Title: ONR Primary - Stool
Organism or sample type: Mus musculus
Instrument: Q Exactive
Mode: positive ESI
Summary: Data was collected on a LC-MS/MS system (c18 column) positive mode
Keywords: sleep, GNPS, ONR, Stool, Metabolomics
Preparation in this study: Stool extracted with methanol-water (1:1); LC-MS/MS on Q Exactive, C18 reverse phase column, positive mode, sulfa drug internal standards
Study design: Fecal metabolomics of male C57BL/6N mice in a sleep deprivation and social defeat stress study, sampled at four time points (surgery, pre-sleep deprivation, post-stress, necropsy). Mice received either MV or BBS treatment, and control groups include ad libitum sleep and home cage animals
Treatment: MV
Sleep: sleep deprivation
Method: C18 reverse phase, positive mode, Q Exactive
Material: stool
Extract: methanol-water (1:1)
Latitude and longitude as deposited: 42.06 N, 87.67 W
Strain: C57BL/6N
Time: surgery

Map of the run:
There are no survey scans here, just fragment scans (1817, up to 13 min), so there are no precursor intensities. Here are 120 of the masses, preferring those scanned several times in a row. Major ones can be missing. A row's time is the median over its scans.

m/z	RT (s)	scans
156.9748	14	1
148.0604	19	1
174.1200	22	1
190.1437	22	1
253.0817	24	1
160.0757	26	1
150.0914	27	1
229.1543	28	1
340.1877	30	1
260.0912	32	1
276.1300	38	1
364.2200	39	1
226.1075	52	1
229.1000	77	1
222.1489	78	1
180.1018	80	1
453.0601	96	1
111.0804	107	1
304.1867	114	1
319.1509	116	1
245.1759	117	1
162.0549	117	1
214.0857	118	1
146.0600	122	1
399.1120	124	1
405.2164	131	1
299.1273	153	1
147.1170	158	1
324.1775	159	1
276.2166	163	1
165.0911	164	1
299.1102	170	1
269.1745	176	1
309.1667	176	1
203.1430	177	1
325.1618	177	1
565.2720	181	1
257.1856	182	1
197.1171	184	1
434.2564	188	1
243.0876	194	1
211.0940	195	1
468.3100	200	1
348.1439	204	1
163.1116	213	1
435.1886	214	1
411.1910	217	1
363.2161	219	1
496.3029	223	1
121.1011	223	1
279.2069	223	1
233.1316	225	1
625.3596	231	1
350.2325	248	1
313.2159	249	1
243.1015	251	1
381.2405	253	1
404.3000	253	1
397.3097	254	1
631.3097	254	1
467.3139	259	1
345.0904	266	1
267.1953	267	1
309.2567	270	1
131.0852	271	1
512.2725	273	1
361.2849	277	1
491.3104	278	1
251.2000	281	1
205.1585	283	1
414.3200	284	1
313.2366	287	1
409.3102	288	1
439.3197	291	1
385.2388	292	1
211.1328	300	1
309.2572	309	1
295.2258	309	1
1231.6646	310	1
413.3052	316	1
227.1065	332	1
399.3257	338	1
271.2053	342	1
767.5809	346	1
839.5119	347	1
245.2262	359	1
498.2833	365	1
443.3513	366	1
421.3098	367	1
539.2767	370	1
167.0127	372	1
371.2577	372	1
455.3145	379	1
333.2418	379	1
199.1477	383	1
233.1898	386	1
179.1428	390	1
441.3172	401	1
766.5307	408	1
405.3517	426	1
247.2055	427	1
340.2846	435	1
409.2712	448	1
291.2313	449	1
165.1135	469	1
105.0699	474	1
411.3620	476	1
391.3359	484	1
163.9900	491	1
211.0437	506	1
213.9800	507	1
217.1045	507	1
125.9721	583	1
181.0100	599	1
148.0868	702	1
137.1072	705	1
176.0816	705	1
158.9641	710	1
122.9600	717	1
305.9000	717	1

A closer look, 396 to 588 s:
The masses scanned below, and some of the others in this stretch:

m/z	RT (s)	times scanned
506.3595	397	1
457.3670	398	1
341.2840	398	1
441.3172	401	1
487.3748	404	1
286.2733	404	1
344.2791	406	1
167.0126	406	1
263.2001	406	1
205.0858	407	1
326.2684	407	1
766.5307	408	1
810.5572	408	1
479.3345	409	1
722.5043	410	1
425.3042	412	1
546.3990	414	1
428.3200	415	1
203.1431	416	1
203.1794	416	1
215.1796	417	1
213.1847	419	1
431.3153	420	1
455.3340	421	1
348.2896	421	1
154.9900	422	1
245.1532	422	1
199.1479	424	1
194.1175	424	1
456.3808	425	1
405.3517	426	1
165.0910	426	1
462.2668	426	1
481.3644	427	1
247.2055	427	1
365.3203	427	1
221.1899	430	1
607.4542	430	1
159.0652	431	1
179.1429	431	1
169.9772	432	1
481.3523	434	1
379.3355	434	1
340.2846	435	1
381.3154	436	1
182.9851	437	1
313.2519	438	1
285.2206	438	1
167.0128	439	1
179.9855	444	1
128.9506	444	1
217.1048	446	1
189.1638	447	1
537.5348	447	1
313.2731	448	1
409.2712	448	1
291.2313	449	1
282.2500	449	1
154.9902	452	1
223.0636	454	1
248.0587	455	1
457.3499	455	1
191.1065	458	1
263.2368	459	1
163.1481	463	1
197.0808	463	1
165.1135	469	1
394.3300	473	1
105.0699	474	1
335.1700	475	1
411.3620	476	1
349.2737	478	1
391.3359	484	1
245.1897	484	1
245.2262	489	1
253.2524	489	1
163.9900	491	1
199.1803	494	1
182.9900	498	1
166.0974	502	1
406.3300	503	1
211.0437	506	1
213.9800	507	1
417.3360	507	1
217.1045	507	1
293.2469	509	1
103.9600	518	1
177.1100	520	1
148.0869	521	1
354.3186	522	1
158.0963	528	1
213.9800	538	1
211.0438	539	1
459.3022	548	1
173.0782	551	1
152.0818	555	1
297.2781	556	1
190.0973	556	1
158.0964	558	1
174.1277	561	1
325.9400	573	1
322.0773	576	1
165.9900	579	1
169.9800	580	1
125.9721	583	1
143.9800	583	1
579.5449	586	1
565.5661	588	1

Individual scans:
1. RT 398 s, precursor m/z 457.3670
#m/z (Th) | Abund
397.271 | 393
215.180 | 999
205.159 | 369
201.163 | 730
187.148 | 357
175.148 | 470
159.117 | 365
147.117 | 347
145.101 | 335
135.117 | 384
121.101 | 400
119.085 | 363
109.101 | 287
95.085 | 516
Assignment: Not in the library, but it fragments like 22-Hydoxy-2-hopen-1-one (CC(C)(O)C1CCC2(C)C1CCC1(C)C2CCC2C3(C)C(=O)C=CC(C)(C)C3CCC21C) offset by +15.9949 = +O. (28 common, 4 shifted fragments) Likely C30H48O3, observed as [M+H]+. Probably an extra oxygen (hydroxylated or oxidized form); the site is not known. The formula is firmer than the structure.

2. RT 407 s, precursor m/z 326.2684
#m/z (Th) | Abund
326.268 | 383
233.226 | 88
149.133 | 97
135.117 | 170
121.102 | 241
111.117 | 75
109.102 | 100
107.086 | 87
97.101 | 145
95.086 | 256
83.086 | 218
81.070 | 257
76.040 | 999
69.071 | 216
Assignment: The ion is C19H36NO3+.

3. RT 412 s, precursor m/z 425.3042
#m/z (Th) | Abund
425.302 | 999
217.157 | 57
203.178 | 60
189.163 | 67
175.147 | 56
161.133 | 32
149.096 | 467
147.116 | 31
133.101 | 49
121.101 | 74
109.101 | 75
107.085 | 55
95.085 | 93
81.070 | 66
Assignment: By mass alone: 149.096 C10H13O+, 121.101 C9H13+, 109.101 C8H13+, 95.085 C7H11+, 81.070 C6H9+. Ranked ion formulas (unconfirmed): C28H41O3+ 0.78.

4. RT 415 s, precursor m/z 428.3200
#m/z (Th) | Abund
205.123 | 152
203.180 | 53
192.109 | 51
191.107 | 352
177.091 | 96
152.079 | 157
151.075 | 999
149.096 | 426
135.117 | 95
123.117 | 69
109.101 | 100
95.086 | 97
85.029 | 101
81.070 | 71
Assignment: By mass alone: 149.096 C10H13O+, 135.117 C10H15+, 109.101 C8H13+, 95.086 C7H11+, 85.029 C4H5O2+. Ranked ion formulas (unconfirmed): C24H46NO3S+ 0.21.

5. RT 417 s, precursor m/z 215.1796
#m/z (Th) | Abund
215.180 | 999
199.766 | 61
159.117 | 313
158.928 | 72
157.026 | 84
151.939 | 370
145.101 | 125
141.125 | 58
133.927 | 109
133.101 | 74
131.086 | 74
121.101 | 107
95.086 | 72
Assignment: Neutral losses: C4H8 to 159.117. The ion is C16H23+. A better scan would help confirm this.

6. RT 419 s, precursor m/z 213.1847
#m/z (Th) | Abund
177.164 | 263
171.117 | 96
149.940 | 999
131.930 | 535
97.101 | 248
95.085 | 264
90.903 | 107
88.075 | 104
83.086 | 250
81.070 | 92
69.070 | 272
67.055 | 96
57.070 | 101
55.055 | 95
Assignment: Neutral losses: 2 H2O to 177.164. The ion is C13H25O2+.

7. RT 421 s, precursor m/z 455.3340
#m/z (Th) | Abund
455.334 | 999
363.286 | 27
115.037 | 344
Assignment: C24H48NaO6+; most likely C24H48O6 as [M+Na]+. No structure assigned.

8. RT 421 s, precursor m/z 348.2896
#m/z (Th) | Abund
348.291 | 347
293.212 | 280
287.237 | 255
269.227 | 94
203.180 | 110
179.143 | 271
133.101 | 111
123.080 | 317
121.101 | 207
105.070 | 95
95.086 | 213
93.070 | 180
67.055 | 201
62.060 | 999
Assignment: Lipid: NAE 20:4 (C22H37NO2, [M+H]+). Double-bond position and branching are not determined.

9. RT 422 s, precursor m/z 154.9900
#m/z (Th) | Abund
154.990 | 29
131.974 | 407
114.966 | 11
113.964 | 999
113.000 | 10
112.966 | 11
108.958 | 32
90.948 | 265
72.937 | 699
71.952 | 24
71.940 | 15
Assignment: Reads as inorganic or metal-containing ion.

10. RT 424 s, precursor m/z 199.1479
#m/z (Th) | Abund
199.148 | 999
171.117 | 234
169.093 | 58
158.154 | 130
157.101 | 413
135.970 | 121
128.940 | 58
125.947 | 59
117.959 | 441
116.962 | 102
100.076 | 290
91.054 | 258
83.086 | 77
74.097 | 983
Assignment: Neutral losses: C2H4 to 171.117, C3H6 to 157.101. Best ion formula, uncertain: C15H19+. Much of the strong signal is not assigned to this ion.

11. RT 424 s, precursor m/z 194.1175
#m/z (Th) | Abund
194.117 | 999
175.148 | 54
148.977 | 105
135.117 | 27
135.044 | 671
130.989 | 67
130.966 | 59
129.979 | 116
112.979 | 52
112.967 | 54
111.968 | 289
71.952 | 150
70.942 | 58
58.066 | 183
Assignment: Neutral losses: C3H9N to 135.044. Tentatively (4-carboxyphenyl)methyl-trimethylazanium, C[N+](C)(C)Cc1ccc(C(=O)O)cc1 (C11H16NO2, [M]+).
Possible structures for C11H16NO2 [M]+ (probability): (4-carboxyphenyl)methyl-trimethylazanium, C[N+](C)(C)Cc1ccc(C(=O)O)cc1 (0.51); none of these (0.49)

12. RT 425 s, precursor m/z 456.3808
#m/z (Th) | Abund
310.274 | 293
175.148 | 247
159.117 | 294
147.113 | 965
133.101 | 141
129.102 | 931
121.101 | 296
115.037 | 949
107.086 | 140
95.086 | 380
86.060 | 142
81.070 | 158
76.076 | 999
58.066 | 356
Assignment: By mass alone: 147.113 C6H15N2O2+, 129.102 C6H13N2O+, 95.086 C7H11+, 76.076 C3H10NO+, 58.066 C3H8N+.

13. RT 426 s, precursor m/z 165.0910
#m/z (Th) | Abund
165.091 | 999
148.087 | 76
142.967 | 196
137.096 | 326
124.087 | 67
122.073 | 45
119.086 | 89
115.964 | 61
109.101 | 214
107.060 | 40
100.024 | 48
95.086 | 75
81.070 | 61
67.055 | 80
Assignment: Neutral losses: CO to 137.096, CH2O2 to 119.086. Tentatively Duroquinone, CC1=C(C)C(=O)C(C)=C(C)C1=O (C10H12O2, [M+H]+).
Possible structures for C10H12O2 [M+H]+ (probability): Duroquinone, CC1=C(C)C(=O)C(C)=C(C)C1=O (0.60); CC1=C2CCC(C)C=C2OC1=O (0.04); none of these (0.36)

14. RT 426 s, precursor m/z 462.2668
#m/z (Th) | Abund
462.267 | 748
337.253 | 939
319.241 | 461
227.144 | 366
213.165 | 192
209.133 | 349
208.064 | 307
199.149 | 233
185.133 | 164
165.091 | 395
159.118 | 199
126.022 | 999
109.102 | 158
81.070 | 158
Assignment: Best ion formula, uncertain: C26H40NO4S+.

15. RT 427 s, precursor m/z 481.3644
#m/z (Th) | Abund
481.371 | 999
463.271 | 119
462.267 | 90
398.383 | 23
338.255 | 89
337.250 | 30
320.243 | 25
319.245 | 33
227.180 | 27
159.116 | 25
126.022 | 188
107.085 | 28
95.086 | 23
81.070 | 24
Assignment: By mass alone: 159.116 C12H15+, 107.085 C8H11+, 95.086 C7H11+, 81.070 C6H9+.

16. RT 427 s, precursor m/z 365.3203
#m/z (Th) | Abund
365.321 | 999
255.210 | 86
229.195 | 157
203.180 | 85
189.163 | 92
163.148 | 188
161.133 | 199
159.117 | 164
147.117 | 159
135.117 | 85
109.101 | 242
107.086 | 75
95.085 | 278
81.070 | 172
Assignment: Best ion formula, uncertain: C27H41+.

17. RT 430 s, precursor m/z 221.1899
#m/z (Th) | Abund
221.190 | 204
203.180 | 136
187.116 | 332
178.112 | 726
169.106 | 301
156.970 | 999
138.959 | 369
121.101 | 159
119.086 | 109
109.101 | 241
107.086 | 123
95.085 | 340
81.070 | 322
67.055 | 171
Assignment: Neutral losses: H2O to 203.180. C15H25O+; most likely C15H24O as [M+H]+. No structure assigned. Much of the strong signal is not assigned to this ion.

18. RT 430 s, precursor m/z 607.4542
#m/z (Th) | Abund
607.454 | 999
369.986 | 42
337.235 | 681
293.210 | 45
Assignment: Best ion formula, uncertain: C34H64NaO7+.

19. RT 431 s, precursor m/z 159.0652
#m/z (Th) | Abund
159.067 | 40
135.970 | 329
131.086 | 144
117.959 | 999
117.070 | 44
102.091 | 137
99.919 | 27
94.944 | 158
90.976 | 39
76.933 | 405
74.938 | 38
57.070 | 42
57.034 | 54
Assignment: Reads as inorganic or metal-containing ion. A better scan would help confirm this.

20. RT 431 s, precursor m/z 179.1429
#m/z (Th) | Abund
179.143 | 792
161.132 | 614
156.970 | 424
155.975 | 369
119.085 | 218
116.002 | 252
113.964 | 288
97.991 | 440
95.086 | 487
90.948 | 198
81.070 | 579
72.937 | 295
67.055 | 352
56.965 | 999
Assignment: Neutral losses: H2O to 161.132. C12H19O+; most likely C12H18O as [M+H]+. No structure assigned.

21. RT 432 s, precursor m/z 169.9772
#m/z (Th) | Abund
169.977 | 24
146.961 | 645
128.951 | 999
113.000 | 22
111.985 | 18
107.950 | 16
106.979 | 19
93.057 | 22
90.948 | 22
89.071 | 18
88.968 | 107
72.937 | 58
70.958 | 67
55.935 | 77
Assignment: Reads as inorganic or metal-containing ion.

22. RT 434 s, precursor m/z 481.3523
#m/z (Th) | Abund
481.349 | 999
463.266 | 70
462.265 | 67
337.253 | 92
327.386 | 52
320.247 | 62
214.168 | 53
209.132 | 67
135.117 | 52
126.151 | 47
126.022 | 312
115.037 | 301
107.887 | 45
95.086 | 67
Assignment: By mass alone: 135.117 C10H15+, 95.086 C7H11+.

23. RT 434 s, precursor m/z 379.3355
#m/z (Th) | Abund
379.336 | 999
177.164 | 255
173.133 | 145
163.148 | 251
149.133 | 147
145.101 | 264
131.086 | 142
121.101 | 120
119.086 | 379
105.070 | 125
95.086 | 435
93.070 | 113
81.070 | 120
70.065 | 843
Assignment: By mass alone: 163.148 C12H19+, 145.101 C11H13+, 119.086 C9H11+, 95.086 C7H11+, 70.065 C4H8N+.

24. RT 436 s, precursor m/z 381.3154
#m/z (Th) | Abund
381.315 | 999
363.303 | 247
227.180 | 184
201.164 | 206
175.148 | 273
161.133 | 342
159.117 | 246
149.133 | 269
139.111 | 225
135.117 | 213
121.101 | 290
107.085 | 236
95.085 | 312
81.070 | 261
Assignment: By mass alone: 161.133 C12H17+, 149.133 C11H17+, 121.101 C9H13+, 95.085 C7H11+, 81.070 C6H9+.

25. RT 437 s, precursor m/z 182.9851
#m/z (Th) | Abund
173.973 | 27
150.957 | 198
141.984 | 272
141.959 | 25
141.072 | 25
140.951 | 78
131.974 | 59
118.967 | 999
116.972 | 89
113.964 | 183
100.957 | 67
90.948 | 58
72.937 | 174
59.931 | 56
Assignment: Reads as inorganic or metal-containing ion.

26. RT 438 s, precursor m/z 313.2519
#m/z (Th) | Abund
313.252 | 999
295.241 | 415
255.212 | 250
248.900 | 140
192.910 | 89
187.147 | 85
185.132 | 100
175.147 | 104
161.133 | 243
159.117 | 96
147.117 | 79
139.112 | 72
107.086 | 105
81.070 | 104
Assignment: Neutral losses: H2O to 295.241. The ion is C22H33O+.
Possible structures (probability): CC(C=O)C1CCC2C3CC=C4CC(O)CCC4(C)C3CCC12C as [M+H-H2O]+ (0.22); CC(C=O)C1CCC2C3=CC=C4CCCCC4(C)C3CCC21C as [M+H]+ (0.11); CCC(=O)C1CCC2C3CC=C4CC(O)CCC4(C)C3CCC12C as [M+H-H2O]+ (0.06); CC#CC1(O)CCC2C3CCC4CC(O)CCC4(C)C3CCC21C as [M+H-H2O]+ (0.06); none of these (0.55)

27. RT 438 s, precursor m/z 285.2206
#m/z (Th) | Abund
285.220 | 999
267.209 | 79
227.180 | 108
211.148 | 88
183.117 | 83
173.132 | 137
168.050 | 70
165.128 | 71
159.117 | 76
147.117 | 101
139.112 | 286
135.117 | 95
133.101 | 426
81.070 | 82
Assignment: Neutral losses: H2O to 267.209. C20H29O+; most likely C20H28O as [M+H]+. No structure assigned.

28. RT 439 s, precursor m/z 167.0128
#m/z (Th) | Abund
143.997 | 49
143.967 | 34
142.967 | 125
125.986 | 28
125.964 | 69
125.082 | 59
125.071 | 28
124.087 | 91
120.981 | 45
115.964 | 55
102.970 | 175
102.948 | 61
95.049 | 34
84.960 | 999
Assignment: Reads as inorganic or metal-containing ion.

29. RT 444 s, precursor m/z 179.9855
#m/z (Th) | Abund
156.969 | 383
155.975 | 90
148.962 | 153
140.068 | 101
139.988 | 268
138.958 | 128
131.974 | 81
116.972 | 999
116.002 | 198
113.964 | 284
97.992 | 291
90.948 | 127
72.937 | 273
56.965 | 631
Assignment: Reads as inorganic or metal-containing ion.

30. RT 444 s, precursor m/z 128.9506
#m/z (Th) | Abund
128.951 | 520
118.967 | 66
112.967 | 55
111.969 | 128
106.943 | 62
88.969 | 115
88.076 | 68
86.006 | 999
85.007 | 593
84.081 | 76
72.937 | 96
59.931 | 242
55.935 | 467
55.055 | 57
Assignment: Reads as inorganic or metal-containing ion.

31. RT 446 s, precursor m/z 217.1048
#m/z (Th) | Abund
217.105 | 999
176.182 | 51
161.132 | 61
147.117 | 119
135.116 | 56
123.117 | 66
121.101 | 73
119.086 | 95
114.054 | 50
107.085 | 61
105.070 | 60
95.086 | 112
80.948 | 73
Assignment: Reads as inorganic or metal-containing ion. A better scan would help confirm this.

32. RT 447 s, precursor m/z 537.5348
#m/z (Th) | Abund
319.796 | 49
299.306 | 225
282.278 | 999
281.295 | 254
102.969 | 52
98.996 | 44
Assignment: [M+H]+ of C34H68N2O2; probably N-[2-(hexadecanoylamino)ethyl]hexadecanamide, CCCCCCCCCCCCCCCC(=O)NCCNC(=O)CCCCCCCCCCCCCCC or a near isomer.

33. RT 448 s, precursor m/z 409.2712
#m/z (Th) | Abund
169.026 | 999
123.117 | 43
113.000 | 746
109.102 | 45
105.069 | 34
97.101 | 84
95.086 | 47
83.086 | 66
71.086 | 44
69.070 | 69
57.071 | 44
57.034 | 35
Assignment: C20H42O6P+; most likely C20H41O6P as [M+H]+. No structure assigned.
Possible structures for C20H41O6P [M+H]+ (probability): CCCCCCCCCCCCCCCC1OCC(COP(=O)(O)OC)O1 (in silico) (0.19); none of these (0.81)

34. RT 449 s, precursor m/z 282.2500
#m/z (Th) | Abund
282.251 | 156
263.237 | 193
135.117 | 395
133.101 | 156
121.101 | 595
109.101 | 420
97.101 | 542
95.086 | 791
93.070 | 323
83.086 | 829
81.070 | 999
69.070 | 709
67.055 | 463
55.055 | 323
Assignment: By mass alone: 81.070 C6H9+, 69.070 C5H9+, 67.055 C5H7+, 55.055 C4H7+.

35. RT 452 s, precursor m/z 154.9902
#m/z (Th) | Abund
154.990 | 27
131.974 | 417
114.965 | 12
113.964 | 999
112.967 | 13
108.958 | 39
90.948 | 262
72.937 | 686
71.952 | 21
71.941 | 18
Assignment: Reads as inorganic or metal-containing ion.

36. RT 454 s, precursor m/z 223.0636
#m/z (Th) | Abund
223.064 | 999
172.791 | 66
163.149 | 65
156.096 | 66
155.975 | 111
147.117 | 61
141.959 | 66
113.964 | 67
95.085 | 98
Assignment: Reads as inorganic or metal-containing ion. A better scan would help confirm this.

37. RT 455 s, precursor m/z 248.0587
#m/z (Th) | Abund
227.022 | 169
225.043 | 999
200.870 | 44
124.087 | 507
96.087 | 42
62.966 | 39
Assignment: Reads as siloxane background ion.

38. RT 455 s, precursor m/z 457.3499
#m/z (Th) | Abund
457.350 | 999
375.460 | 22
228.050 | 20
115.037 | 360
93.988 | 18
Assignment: C24H50NaO6+; most likely C24H50O6 as [M+Na]+. No structure assigned. Another ion of the same compound would help confirm this.

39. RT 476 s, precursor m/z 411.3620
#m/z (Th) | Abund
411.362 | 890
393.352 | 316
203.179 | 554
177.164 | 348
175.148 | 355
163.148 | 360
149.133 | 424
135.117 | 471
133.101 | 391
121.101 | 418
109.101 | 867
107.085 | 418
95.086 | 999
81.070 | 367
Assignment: Level 3: related to the [M+H-H2O]+ ion of Beta-Boswellic acid, CC1CCC2(C)CCC3(C)C(=CCC4C5(C)CCC(O)C(C)(C(=O)O)C5CCC43C)C2C1C, with -CO (-27.9949 Da). 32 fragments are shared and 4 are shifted. That gives C29H47O+. The link is tentative.

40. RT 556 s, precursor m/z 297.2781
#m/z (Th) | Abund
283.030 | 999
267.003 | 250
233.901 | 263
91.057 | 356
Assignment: The ion is C19H37O2+. A better scan would help confirm this. Much of the strong signal is not assigned to this ion.

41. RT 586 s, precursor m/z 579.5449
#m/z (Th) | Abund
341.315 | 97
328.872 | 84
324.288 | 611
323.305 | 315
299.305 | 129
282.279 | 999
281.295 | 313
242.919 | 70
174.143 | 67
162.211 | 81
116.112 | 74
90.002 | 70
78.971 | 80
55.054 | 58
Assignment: C36H71N2O3+; most likely C36H70N2O3 as [M+H]+. No structure assigned. Likely class: Fatty Acyls.
Possible structures for C36H70N2O3 [M+H]+ (probability): CCCCCCCCCCCCCCCC(=O)NCCN(C(C)=O)C(=O)CCCCCCCCCCCCCCC (in silico) (0.22); none of these (0.78)

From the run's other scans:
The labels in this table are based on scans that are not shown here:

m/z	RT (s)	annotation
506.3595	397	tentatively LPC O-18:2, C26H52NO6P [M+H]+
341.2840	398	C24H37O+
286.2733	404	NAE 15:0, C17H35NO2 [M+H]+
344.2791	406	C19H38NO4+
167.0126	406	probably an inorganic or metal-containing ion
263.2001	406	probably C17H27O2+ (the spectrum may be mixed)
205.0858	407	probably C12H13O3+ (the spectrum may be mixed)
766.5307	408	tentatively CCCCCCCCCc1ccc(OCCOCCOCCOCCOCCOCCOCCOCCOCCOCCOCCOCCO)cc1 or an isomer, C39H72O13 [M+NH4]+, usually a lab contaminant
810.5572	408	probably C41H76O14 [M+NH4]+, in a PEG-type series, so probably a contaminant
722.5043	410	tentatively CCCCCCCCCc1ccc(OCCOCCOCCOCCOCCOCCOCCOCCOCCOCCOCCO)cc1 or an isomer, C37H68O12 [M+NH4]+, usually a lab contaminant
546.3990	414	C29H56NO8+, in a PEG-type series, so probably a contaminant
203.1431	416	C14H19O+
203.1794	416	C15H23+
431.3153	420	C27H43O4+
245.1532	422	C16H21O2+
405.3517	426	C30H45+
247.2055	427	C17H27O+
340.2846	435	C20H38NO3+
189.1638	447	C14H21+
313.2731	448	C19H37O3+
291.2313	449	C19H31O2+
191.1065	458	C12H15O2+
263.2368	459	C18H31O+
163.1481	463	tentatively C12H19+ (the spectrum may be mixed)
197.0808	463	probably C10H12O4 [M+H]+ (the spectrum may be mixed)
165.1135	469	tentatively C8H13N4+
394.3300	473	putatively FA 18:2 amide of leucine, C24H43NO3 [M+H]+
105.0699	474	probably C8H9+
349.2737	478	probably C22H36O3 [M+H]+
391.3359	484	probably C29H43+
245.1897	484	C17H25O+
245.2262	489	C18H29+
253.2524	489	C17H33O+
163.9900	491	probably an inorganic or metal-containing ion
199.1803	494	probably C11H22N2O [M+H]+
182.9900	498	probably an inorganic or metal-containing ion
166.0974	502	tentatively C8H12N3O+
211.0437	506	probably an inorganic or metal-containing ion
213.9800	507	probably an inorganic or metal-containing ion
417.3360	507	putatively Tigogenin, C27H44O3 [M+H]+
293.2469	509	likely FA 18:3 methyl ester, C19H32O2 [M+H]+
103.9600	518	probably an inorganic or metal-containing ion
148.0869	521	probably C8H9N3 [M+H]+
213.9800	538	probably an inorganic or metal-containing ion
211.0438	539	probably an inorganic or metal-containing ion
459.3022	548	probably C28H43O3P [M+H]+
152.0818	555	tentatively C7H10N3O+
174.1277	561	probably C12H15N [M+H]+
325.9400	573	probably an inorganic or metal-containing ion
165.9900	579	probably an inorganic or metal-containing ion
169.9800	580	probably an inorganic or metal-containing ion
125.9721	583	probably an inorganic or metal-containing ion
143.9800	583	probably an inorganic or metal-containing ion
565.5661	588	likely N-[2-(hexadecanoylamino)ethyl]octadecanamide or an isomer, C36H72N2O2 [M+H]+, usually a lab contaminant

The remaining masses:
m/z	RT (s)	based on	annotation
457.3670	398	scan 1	probably C30H48O3 [M+H]+
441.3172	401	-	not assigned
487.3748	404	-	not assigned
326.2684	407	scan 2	C19H36NO3+
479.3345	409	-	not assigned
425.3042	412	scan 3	not assigned
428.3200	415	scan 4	not assigned
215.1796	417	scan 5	probably C16H23+
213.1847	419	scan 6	probably C13H25O2+
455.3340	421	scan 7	probably C24H48O6 [M+Na]+
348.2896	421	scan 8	NAE 20:4, C22H37NO2 [M+H]+
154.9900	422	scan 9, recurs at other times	probably an inorganic or metal-containing ion (perhaps background, or a peak's tail)
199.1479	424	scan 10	tentatively C15H19+ (the spectrum may be mixed)
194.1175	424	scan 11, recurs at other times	tentatively (4-carboxyphenyl)methyl-trimethylazanium, C11H16NO2 [M]+, usually a lab contaminant (perhaps background, or a peak's tail)
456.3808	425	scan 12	not assigned
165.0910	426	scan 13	tentatively Duroquinone, C10H12O2 [M+H]+
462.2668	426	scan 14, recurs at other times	tentatively C26H40NO4S+ (perhaps background, or a peak's tail)
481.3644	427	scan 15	not assigned
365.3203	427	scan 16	tentatively C27H41+
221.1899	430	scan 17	probably C15H24O [M+H]+ (the spectrum may be mixed)
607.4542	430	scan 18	tentatively C34H64NaO7+
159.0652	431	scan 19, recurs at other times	probably an inorganic or metal-containing ion (perhaps background, or a peak's tail)
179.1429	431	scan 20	probably C12H18O [M+H]+
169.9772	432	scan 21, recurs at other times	probably an inorganic or metal-containing ion (perhaps background, or a peak's tail)
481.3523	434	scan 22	not assigned
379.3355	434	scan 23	not assigned
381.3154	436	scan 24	not assigned
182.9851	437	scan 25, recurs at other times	probably an inorganic or metal-containing ion (perhaps background, or a peak's tail)
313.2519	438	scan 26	C22H33O+
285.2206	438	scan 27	probably C20H28O [M+H]+
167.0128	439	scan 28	probably an inorganic or metal-containing ion
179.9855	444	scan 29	probably an inorganic or metal-containing ion
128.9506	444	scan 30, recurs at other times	probably an inorganic or metal-containing ion (perhaps background, or a peak's tail)
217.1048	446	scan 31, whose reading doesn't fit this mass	not assigned
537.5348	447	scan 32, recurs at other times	likely N-[2-(hexadecanoylamino)ethyl]hexadecanamide or an isomer, C34H68N2O2 [M+H]+, usually a lab contaminant (perhaps background, or a peak's tail)
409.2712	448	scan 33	probably C20H41O6P [M+H]+
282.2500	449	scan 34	not assigned
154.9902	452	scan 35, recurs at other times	probably an inorganic or metal-containing ion (perhaps background, or a peak's tail)
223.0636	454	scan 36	probably an inorganic or metal-containing ion
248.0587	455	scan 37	probably a siloxane background ion
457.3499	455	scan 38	probably C24H50O6 [M+Na]+
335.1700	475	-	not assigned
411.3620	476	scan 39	C29H47O+
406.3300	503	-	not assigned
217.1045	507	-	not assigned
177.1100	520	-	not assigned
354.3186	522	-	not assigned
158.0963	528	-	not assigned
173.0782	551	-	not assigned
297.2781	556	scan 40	probably C19H37O2+ (the spectrum may be mixed)
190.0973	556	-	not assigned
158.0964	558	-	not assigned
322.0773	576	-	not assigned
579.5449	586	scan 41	probably C36H70N2O3 [M+H]+